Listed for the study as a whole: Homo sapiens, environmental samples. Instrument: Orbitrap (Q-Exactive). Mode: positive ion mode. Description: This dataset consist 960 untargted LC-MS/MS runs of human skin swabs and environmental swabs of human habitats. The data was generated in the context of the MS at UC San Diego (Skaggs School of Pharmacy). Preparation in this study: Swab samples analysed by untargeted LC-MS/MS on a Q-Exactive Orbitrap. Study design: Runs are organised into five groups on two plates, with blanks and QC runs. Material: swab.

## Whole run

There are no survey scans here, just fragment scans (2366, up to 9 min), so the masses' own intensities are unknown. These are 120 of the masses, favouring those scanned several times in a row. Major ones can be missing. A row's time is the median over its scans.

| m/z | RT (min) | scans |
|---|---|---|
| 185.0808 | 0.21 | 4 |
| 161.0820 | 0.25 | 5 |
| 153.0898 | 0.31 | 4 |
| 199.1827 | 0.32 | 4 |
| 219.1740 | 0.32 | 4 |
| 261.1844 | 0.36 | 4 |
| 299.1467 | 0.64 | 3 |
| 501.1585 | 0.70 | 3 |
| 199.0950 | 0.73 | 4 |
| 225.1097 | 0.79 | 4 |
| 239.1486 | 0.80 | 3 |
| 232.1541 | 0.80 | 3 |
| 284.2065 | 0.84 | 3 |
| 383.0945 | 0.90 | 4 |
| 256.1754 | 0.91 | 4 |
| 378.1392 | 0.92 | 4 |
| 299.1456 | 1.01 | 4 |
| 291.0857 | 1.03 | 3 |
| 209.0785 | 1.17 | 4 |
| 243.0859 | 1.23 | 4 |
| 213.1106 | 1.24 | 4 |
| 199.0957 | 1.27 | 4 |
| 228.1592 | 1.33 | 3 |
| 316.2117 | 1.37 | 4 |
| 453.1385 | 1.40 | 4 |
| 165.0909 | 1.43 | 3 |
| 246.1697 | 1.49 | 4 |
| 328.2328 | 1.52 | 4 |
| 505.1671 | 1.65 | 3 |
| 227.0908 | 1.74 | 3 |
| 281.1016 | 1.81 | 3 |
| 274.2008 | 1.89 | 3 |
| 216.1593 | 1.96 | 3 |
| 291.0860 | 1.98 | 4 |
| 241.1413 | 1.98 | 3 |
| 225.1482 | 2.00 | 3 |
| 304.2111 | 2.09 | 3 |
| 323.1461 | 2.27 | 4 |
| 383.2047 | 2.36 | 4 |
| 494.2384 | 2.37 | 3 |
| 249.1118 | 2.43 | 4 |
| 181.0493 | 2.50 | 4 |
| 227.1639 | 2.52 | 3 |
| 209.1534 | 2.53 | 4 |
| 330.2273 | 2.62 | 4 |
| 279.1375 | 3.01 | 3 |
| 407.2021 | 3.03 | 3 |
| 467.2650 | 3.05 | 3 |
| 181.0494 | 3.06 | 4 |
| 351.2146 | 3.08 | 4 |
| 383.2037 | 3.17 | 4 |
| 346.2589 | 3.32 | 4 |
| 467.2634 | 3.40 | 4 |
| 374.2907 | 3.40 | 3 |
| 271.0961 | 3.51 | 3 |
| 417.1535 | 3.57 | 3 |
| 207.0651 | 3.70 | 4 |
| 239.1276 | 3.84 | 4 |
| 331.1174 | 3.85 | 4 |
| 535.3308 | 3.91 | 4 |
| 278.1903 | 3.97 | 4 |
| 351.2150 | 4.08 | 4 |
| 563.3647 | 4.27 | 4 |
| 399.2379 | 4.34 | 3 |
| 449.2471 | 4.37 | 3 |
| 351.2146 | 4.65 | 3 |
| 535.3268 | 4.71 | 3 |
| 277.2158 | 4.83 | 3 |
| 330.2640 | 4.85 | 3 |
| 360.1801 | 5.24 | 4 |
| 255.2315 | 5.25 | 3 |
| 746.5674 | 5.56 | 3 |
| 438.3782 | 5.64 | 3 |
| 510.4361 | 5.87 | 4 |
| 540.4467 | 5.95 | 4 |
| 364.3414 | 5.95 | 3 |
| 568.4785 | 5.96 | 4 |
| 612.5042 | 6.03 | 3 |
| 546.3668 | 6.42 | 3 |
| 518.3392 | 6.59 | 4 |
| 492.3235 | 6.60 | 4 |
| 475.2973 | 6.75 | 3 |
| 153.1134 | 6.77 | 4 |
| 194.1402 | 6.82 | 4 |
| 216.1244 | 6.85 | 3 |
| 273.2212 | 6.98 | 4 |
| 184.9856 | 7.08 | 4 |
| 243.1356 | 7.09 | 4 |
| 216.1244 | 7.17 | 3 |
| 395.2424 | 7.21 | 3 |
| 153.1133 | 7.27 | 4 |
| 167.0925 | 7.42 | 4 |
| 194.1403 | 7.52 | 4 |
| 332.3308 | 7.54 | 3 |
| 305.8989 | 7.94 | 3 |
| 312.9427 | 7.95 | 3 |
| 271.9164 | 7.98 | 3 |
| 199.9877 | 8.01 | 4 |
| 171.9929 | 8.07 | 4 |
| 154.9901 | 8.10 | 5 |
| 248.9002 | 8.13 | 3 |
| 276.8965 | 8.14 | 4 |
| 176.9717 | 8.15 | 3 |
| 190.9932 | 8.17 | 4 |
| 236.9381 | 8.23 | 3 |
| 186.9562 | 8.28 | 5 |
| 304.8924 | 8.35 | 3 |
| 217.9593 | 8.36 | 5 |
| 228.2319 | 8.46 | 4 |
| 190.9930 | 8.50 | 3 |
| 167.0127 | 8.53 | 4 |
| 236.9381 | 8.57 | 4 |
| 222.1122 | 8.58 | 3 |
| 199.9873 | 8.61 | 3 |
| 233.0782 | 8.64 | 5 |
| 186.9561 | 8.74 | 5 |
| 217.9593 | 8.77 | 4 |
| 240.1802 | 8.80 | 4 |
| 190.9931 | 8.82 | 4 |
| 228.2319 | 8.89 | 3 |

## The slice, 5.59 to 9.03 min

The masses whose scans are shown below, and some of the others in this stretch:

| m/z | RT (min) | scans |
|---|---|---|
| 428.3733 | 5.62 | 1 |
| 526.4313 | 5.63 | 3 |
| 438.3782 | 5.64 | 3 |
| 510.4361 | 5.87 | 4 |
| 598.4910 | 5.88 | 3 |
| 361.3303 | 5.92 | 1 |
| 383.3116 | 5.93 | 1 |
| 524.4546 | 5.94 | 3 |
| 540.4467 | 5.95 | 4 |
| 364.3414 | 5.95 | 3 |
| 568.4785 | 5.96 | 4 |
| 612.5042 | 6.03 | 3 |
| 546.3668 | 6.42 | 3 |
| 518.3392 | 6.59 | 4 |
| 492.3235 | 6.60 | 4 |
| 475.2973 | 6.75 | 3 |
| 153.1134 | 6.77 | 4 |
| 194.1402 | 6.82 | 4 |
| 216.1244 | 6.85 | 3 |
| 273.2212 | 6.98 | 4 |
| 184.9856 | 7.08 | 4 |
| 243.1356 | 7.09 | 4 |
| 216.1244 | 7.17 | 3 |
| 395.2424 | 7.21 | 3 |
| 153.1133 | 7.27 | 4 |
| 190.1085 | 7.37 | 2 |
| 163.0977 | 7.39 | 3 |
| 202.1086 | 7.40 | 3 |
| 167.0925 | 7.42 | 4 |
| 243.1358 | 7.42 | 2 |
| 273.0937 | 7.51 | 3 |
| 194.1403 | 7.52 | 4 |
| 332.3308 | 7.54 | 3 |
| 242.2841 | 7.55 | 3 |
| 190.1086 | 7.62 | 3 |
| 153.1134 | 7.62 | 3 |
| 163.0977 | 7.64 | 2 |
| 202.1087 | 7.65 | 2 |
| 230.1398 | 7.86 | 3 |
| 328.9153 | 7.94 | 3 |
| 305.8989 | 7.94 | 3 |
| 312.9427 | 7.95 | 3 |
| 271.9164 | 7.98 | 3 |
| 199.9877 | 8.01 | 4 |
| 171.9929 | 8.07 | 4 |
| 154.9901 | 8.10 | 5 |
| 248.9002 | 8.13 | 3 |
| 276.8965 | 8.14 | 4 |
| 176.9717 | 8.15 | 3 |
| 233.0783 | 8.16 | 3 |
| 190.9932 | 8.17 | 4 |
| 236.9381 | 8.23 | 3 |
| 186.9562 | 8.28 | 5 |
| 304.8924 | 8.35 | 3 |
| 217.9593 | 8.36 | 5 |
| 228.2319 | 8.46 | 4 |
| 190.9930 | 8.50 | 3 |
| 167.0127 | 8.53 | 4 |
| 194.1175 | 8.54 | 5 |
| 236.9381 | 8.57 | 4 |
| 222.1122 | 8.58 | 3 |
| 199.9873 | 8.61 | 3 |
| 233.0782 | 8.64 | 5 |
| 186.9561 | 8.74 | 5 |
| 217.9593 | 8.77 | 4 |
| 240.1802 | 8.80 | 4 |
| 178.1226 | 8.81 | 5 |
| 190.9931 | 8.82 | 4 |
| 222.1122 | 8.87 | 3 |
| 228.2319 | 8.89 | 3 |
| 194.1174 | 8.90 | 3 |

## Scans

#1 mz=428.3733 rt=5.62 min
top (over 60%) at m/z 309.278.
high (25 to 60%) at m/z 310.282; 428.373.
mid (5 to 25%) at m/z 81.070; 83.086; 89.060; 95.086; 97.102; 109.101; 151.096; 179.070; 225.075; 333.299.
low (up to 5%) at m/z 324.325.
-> Ion formula probably C25H50NO4+.
Peaks: 428.373: C25H50NO4+ precursor | 333.299: C19H41O4+ loss of C6H9N | 324.325: C21H42NO+ loss of C4H8O3 | 309.278: C20H37O2+ loss of C5H13NO2 | 151.096: C6H15O4+ | 109.101: C8H13+ | 97.102: C7H13+ | 95.086: C7H11+ | 83.086: C6H11+ | 81.070: C6H9+

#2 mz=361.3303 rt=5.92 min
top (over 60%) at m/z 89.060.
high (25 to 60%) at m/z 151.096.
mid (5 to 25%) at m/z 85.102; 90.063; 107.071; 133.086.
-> [M+H]+ of C21H44O4; probably 2-[2-(2-pentadecoxyethoxy)ethoxy]ethanol, CCCCCCCCCCCCCCCOCCOCCOCCO or a near isomer. Class: Organooxygen compounds.
Peaks: 151.096: C6H15O4+ | 107.071: C4H11O3+ | 85.102: C6H13+

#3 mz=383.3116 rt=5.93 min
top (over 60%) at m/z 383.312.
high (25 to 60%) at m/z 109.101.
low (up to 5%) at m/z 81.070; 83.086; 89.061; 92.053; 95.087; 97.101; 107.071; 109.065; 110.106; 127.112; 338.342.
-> Elutes with scan 2, and the two masses fit one molecule, C21H44O4, as [M+H]+ there and [M+Na]+ here. Without that clue: Fragments with one fitting formula: 127.112 C8H15O+, 109.101 C8H13+, 107.071 C4H11O3+, 97.101 C7H13+, 83.086 C6H11+, 81.070 C6H9+.

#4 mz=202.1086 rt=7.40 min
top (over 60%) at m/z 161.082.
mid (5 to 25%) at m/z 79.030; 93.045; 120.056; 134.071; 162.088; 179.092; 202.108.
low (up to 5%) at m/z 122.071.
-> Ion formula C10H12N5+; adduct and structure open.
Peaks: 202.108: C10H12N5+ precursor | 161.082: C8H9N4+ loss of C2H3N | 134.071: C7H8N3+ loss of C3H4N2 | 122.071: C6H8N3+ loss of C4H4N2 | 120.056: C6H6N3+ loss of C4H6N2 | 93.045: C5H5N2+ loss of C5H7N3 | 79.030: C4H3N2+ loss of C6H9N3

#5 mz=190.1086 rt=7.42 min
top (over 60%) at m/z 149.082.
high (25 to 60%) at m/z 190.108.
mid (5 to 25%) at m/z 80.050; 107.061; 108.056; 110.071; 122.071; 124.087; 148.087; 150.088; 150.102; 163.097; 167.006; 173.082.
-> Ion formula C9H12N5+; adduct and structure open.
Peaks: 190.108: C9H12N5+ precursor | 173.082: C9H9N4+ loss of NH3 | 163.097: C8H11N4+ loss of HCN | 150.102: C8H12N3+ loss of CN2 | 149.082: C7H9N4+ loss of C2H3N | 148.087: C8H10N3+ loss of CH2N2 | 124.087: C6H10N3+ loss of C3H2N2 | 122.071: C6H8N3+ loss of C3H4N2 | 110.071: C5H8N3+ loss of C4H4N2 | 108.056: C5H6N3+ loss of C4H6N2 | 107.061: C6H7N2+ loss of C3H5N3 | 80.050: C5H6N+ loss of C4H6N4

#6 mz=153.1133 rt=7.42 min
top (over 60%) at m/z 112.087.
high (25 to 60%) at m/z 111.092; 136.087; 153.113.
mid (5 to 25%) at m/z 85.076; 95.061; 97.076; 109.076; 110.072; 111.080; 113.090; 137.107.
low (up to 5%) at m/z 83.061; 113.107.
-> Ion formula C7H13N4+; adduct and structure open.
Peaks: 153.113: C7H13N4+ precursor | 136.087: C7H10N3+ loss of NH3 | 113.107: C6H13N2+ loss of CN2 | 112.087: C5H10N3+ loss of C2H3N | 111.092: C6H11N2+ loss of CH2N2 | 110.072: C5H8N3+ loss of C2H5N | 109.076: C6H9N2+ loss of CH4N2 | 97.076: C5H9N2+ loss of C2H4N2 | 95.061: C5H7N2+ loss of C2H6N2 | 85.076: C4H9N2+ loss of C3H4N2 | 83.061: C4H7N2+ loss of C3H6N2

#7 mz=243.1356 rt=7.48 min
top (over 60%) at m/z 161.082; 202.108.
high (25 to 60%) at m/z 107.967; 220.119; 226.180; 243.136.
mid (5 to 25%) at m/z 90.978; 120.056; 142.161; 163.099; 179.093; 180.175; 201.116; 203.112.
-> Ion formula C12H15N6+; adduct and structure open. Another ion of the same compound would help confirm this.
Peaks: 243.136: C12H15N6+ precursor | 202.108: C10H12N5+ loss of C2H3N | 161.082: C8H9N4+ loss of C4H6N2 | 120.056: C6H6N3+ loss of C6H9N3

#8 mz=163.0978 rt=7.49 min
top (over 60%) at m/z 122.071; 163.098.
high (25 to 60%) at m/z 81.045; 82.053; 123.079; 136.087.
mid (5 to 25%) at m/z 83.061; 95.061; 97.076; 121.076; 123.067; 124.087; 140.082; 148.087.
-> Ion formula C8H11N4+; adduct and structure open.
Peaks: 163.098: C8H11N4+ precursor | 136.087: C7H10N3+ loss of HCN | 124.087: C6H10N3+ loss of C2HN | 122.071: C6H8N3+ loss of C2H3N | 121.076: C7H9N2+ loss of CH2N2 | 97.076: C5H9N2+ loss of C3H2N2 | 95.061: C5H7N2+ loss of C3H4N2 | 83.061: C4H7N2+ loss of C4H4N2 | 81.045: C4H5N2+ loss of C4H6N2

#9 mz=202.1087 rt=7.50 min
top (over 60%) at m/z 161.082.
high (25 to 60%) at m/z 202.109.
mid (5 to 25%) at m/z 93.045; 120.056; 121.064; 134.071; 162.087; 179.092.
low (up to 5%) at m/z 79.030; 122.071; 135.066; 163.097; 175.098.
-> Ion formula C10H12N5+; adduct and structure open.
Peaks: 202.109: C10H12N5+ precursor | 175.098: C9H11N4+ loss of HCN | 163.097: C8H11N4+ loss of C2HN | 161.082: C8H9N4+ loss of C2H3N | 135.066: C6H7N4+ loss of C4H5N | 134.071: C7H8N3+ loss of C3H4N2 | 122.071: C6H8N3+ loss of C4H4N2 | 120.056: C6H6N3+ loss of C4H6N2 | 93.045: C5H5N2+ loss of C5H7N3 | 79.030: C4H3N2+ loss of C6H9N3

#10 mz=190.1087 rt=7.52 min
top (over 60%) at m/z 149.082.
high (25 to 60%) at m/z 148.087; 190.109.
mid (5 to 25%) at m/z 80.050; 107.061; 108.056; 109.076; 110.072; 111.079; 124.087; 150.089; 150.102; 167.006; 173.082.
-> Ion formula C9H12N5+; adduct and structure open.
Peaks: 190.109: C9H12N5+ precursor | 173.082: C9H9N4+ loss of NH3 | 150.102: C8H12N3+ loss of CN2 | 149.082: C7H9N4+ loss of C2H3N | 148.087: C8H10N3+ loss of CH2N2 | 124.087: C6H10N3+ loss of C3H2N2 | 110.072: C5H8N3+ loss of C4H4N2 | 109.076: C6H9N2+ loss of C3H3N3 | 108.056: C5H6N3+ loss of C4H6N2 | 107.061: C6H7N2+ loss of C3H5N3 | 80.050: C5H6N+ loss of C4H6N4

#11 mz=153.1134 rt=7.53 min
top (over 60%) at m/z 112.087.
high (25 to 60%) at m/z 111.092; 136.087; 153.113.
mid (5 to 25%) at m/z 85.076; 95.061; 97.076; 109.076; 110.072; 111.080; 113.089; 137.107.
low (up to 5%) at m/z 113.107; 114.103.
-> Ion formula C7H13N4+; adduct and structure open.
Peaks: 153.113: C7H13N4+ precursor | 136.087: C7H10N3+ loss of NH3 | 114.103: C5H12N3+ loss of C2HN | 113.107: C6H13N2+ loss of CN2 | 112.087: C5H10N3+ loss of C2H3N | 111.092: C6H11N2+ loss of CH2N2 | 110.072: C5H8N3+ loss of C2H5N | 109.076: C6H9N2+ loss of CH4N2 | 97.076: C5H9N2+ loss of C2H4N2 | 95.061: C5H7N2+ loss of C2H6N2 | 85.076: C4H9N2+ loss of C3H4N2

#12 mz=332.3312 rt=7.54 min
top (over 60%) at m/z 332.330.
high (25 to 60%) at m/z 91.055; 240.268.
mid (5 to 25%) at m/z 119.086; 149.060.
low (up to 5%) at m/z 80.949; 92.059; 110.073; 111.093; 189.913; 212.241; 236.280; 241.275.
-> Ion formula C23H42N+; adduct and structure open.
Peaks: 332.330: C23H42N+ precursor | 240.268: C16H34N+ loss of C7H8 | 119.086: C9H11+ | 91.055: C7H7+

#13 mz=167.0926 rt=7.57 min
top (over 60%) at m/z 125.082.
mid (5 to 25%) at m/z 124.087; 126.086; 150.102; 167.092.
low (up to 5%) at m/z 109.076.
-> Ion formula C7H11N4O+; adduct and structure open.
Peaks: 167.092: C7H11N4O+ precursor | 125.082: C5H9N4+ loss of C2H2O | 124.087: C6H10N3+ loss of HNCO | 109.076: C6H9N2+ loss of CH2N2O

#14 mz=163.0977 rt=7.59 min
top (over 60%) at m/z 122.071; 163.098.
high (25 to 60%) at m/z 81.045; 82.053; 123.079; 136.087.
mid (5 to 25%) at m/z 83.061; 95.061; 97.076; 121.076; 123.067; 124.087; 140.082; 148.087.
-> Ion formula C8H11N4+; adduct and structure open.
Peaks: 163.098: C8H11N4+ precursor | 136.087: C7H10N3+ loss of HCN | 124.087: C6H10N3+ loss of C2HN | 122.071: C6H8N3+ loss of C2H3N | 121.076: C7H9N2+ loss of CH2N2 | 97.076: C5H9N2+ loss of C3H2N2 | 95.061: C5H7N2+ loss of C3H4N2 | 83.061: C4H7N2+ loss of C4H4N2 | 81.045: C4H5N2+ loss of C4H6N2

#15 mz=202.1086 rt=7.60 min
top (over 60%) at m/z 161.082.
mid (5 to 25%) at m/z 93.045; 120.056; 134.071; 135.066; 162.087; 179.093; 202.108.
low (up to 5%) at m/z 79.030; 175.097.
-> Ion formula C10H12N5+; adduct and structure open.
Peaks: 202.108: C10H12N5+ precursor | 175.097: C9H11N4+ loss of HCN | 161.082: C8H9N4+ loss of C2H3N | 135.066: C6H7N4+ loss of C4H5N | 134.071: C7H8N3+ loss of C3H4N2 | 120.056: C6H6N3+ loss of C4H6N2 | 93.045: C5H5N2+ loss of C5H7N3 | 79.030: C4H3N2+ loss of C6H9N3

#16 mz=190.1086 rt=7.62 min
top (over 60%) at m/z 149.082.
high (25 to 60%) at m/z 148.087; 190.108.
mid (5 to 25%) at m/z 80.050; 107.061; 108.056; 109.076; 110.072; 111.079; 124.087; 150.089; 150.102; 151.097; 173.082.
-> Ion formula C9H12N5+; adduct and structure open.
Peaks: 190.108: C9H12N5+ precursor | 173.082: C9H9N4+ loss of NH3 | 151.097: C7H11N4+ loss of C2HN | 150.102: C8H12N3+ loss of CN2 | 149.082: C7H9N4+ loss of C2H3N | 148.087: C8H10N3+ loss of CH2N2 | 124.087: C6H10N3+ loss of C3H2N2 | 110.072: C5H8N3+ loss of C4H4N2 | 109.076: C6H9N2+ loss of C3H3N3 | 108.056: C5H6N3+ loss of C4H6N2 | 107.061: C6H7N2+ loss of C3H5N3 | 80.050: C5H6N+ loss of C4H6N4

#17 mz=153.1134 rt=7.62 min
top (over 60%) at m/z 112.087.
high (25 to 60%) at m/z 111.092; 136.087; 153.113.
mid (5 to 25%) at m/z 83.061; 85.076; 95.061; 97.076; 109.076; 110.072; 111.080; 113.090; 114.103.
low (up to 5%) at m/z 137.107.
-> Ion formula C7H13N4+; adduct and structure open.
Peaks: 153.113: C7H13N4+ precursor | 136.087: C7H10N3+ loss of NH3 | 114.103: C5H12N3+ loss of C2HN | 112.087: C5H10N3+ loss of C2H3N | 111.092: C6H11N2+ loss of CH2N2 | 110.072: C5H8N3+ loss of C2H5N | 109.076: C6H9N2+ loss of CH4N2 | 97.076: C5H9N2+ loss of C2H4N2 | 95.061: C5H7N2+ loss of C2H6N2 | 85.076: C4H9N2+ loss of C3H4N2 | 83.061: C4H7N2+ loss of C3H6N2

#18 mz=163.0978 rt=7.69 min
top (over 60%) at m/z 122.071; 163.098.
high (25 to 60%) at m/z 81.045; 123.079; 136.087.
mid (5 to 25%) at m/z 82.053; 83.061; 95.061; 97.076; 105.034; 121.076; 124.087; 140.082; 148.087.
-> Ion formula C8H11N4+; adduct and structure open.
Peaks: 163.098: C8H11N4+ precursor | 136.087: C7H10N3+ loss of HCN | 124.087: C6H10N3+ loss of C2HN | 122.071: C6H8N3+ loss of C2H3N | 121.076: C7H9N2+ loss of CH2N2 | 97.076: C5H9N2+ loss of C3H2N2 | 95.061: C5H7N2+ loss of C3H4N2 | 83.061: C4H7N2+ loss of C4H4N2 | 81.045: C4H5N2+ loss of C4H6N2

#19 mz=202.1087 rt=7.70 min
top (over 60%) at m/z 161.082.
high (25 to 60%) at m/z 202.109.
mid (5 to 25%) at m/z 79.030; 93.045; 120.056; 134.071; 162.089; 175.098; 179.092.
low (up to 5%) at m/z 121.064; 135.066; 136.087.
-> Ion formula C10H12N5+; adduct and structure open.
Peaks: 202.109: C10H12N5+ precursor | 175.098: C9H11N4+ loss of HCN | 161.082: C8H9N4+ loss of C2H3N | 136.087: C7H10N3+ loss of C3H2N2 | 135.066: C6H7N4+ loss of C4H5N | 134.071: C7H8N3+ loss of C3H4N2 | 120.056: C6H6N3+ loss of C4H6N2 | 93.045: C5H5N2+ loss of C5H7N3 | 79.030: C4H3N2+ loss of C6H9N3

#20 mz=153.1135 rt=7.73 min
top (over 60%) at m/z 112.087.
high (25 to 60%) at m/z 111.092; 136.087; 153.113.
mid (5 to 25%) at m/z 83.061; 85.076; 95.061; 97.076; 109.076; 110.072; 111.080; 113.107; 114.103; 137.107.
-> Ion formula C7H13N4+; adduct and structure open.
Peaks: 153.113: C7H13N4+ precursor | 136.087: C7H10N3+ loss of NH3 | 114.103: C5H12N3+ loss of C2HN | 113.107: C6H13N2+ loss of CN2 | 112.087: C5H10N3+ loss of C2H3N | 111.092: C6H11N2+ loss of CH2N2 | 110.072: C5H8N3+ loss of C2H5N | 109.076: C6H9N2+ loss of CH4N2 | 97.076: C5H9N2+ loss of C2H4N2 | 95.061: C5H7N2+ loss of C2H6N2 | 85.076: C4H9N2+ loss of C3H4N2 | 83.061: C4H7N2+ loss of C3H6N2

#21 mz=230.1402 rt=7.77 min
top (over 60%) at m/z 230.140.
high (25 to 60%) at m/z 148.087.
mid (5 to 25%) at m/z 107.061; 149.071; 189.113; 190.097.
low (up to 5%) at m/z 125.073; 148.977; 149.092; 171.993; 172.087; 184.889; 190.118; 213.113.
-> Ion formula C12H16N5+; adduct and structure open.
Peaks: 230.140: C12H16N5+ precursor | 213.113: C12H13N4+ loss of NH3 | 189.113: C10H13N4+ loss of C2H3N | 172.087: C10H10N3+ loss of C2H6N2 | 148.087: C8H10N3+ loss of C4H6N2 | 107.061: C6H7N2+ loss of C6H9N3

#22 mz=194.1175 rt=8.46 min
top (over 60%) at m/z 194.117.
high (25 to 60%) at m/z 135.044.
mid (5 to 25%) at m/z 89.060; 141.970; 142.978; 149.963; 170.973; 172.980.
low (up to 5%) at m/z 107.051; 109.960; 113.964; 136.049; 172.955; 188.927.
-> Ion formula C11H16NO2+; adduct and structure open.
Peaks: 194.117: C11H16NO2+ precursor | 135.044: C8H7O2+ loss of C3H9N

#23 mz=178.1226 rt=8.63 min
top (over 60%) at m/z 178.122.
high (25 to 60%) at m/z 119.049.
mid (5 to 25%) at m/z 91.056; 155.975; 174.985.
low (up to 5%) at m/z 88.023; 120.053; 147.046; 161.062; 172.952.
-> Ion formula C11H16NO+; adduct and structure open.
Peaks: 178.122: C11H16NO+ precursor | 119.049: C8H7O+ loss of C3H9N

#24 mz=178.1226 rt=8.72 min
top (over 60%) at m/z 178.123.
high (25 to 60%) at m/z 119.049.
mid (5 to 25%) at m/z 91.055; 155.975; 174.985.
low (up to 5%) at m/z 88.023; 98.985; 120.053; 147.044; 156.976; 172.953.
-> Ion formula C11H16NO+; adduct and structure open.
Peaks: 178.123: C11H16NO+ precursor | 119.049: C8H7O+ loss of C3H9N | 91.055: C7H7+ loss of C4H9NO

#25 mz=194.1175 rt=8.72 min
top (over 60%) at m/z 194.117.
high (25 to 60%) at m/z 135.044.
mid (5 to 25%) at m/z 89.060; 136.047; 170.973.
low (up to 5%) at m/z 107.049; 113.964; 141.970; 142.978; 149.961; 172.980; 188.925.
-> Ion formula C11H16NO2+; adduct and structure open.
Peaks: 194.117: C11H16NO2+ precursor | 135.044: C8H7O2+ loss of C3H9N | 107.049: C7H7O+ loss of C4H9NO

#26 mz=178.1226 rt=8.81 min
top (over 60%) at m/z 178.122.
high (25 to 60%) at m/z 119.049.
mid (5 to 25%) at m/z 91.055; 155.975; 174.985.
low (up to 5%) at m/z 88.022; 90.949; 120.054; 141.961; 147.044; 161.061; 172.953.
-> Ion formula C11H16NO+; adduct and structure open.
Peaks: 178.122: C11H16NO+ precursor | 119.049: C8H7O+ loss of C3H9N | 91.055: C7H7+ loss of C4H9NO

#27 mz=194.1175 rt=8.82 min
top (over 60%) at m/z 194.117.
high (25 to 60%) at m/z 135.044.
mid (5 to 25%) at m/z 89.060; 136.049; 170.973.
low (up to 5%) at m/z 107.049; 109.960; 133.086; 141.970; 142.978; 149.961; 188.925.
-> Ion formula C11H16NO2+; adduct and structure open.
Peaks: 194.117: C11H16NO2+ precursor | 135.044: C8H7O2+ loss of C3H9N | 107.049: C7H7O+ loss of C4H9NO

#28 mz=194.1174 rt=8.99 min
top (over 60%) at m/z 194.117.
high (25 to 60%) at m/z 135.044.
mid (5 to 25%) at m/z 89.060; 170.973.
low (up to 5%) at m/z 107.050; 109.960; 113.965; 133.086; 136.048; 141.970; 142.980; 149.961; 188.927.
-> Ion formula C11H16NO2+; adduct and structure open.
Peaks: 194.117: C11H16NO2+ precursor | 135.044: C8H7O2+ loss of C3H9N | 107.050: C7H7O+ loss of C4H9NO

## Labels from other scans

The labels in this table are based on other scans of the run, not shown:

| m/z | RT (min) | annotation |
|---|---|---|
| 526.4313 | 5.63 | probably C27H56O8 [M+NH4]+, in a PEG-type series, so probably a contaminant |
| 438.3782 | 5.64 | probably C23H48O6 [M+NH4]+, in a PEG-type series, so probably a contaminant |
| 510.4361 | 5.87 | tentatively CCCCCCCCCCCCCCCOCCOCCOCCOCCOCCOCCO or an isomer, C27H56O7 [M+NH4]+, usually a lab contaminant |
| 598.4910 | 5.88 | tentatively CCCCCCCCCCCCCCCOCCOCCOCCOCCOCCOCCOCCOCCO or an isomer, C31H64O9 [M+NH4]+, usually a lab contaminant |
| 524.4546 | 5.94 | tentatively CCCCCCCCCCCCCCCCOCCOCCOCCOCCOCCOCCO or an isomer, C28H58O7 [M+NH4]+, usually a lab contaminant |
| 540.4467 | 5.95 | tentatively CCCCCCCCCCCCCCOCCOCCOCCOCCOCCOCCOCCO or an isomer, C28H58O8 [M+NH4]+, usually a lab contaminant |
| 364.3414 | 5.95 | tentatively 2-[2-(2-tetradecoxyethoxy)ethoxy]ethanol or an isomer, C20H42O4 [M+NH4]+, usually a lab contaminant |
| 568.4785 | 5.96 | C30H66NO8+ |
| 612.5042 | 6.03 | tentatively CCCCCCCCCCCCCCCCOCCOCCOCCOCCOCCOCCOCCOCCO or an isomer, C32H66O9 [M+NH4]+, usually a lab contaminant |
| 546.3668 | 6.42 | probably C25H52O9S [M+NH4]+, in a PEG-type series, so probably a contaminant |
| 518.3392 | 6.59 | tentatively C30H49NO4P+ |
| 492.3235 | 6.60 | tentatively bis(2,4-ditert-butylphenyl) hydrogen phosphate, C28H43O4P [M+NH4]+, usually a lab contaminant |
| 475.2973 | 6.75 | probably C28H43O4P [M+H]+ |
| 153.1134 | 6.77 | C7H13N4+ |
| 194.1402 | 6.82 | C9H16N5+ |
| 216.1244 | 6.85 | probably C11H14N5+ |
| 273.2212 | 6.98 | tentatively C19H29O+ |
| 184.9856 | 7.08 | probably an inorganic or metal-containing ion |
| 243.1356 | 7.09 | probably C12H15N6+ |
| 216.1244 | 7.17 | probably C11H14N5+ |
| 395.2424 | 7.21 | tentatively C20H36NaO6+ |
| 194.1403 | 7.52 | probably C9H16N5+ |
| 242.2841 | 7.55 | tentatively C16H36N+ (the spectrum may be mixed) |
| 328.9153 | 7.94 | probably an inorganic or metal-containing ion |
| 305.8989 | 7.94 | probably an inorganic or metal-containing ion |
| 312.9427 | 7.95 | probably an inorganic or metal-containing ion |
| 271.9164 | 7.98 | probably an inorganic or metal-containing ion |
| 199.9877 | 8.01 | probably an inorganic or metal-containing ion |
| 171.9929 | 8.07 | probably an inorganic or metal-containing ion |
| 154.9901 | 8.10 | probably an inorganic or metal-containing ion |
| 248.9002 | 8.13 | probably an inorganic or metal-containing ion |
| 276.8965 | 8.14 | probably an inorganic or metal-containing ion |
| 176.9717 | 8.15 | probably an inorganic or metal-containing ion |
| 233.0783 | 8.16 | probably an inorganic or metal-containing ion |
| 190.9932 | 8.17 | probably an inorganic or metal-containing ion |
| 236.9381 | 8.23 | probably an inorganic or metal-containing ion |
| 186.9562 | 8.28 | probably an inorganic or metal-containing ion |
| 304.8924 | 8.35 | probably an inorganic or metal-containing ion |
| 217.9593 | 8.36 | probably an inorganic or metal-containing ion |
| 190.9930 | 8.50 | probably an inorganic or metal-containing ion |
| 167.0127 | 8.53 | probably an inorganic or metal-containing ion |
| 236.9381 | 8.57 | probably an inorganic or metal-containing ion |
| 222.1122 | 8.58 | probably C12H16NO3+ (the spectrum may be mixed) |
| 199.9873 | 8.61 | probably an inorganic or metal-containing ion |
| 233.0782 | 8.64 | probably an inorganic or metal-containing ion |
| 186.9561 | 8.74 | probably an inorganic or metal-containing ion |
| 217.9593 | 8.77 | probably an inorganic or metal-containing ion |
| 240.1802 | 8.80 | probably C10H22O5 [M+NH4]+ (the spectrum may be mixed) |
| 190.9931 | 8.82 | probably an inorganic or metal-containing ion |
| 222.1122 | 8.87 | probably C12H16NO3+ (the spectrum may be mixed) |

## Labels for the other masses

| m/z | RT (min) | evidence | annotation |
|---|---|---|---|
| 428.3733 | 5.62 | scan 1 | tentatively C25H50NO4+ |
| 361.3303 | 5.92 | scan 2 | likely 2-[2-(2-pentadecoxyethoxy)ethoxy]ethanol or an isomer, C21H44O4 [M+H]+, usually a lab contaminant |
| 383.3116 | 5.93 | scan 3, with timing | probably [M+Na]+ of the molecule that gives 361.3303 (likely 2-[2-(2-pentadecoxyethoxy)ethoxy]ethanol or an isomer), usually a lab contaminant |
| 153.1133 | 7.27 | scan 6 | C7H13N4+ |
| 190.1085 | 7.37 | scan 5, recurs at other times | C9H12N5+ (perhaps background, or a peak's tail) |
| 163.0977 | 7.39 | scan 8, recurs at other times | C8H11N4+ (perhaps background, or a peak's tail) |
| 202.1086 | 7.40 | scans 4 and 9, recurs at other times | C10H12N5+ (perhaps background, or a peak's tail) |
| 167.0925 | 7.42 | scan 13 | C7H11N4O+ |
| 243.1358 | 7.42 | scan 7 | probably C12H15N6+ |
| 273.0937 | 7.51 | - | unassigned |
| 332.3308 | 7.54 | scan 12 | C23H42N+ |
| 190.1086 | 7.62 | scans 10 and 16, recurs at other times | C9H12N5+ (perhaps background, or a peak's tail) |
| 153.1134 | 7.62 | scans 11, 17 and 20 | C7H13N4+ |
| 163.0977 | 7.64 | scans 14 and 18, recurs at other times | C8H11N4+ (perhaps background, or a peak's tail) |
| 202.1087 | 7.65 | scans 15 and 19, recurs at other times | C10H12N5+ (perhaps background, or a peak's tail) |
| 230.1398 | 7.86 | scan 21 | C12H16N5+ |
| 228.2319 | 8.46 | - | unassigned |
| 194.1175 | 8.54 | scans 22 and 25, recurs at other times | C11H16NO2+ (perhaps background, or a peak's tail) |
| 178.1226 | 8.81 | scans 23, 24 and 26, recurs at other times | C11H16NO+ (perhaps background, or a peak's tail) |
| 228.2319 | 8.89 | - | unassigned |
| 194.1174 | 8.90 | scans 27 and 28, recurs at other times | C11H16NO2+ (perhaps background, or a peak's tail) |

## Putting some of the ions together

- At 5.92 min, 2 masses probably come from one molecule, likely 2-[2-(2-pentadecoxyethoxy)ethoxy]ethanol or an isomer (C21H44O4), usually a lab contaminant: 361.3303 [M+H]+ and 383.3116 [M+Na]+.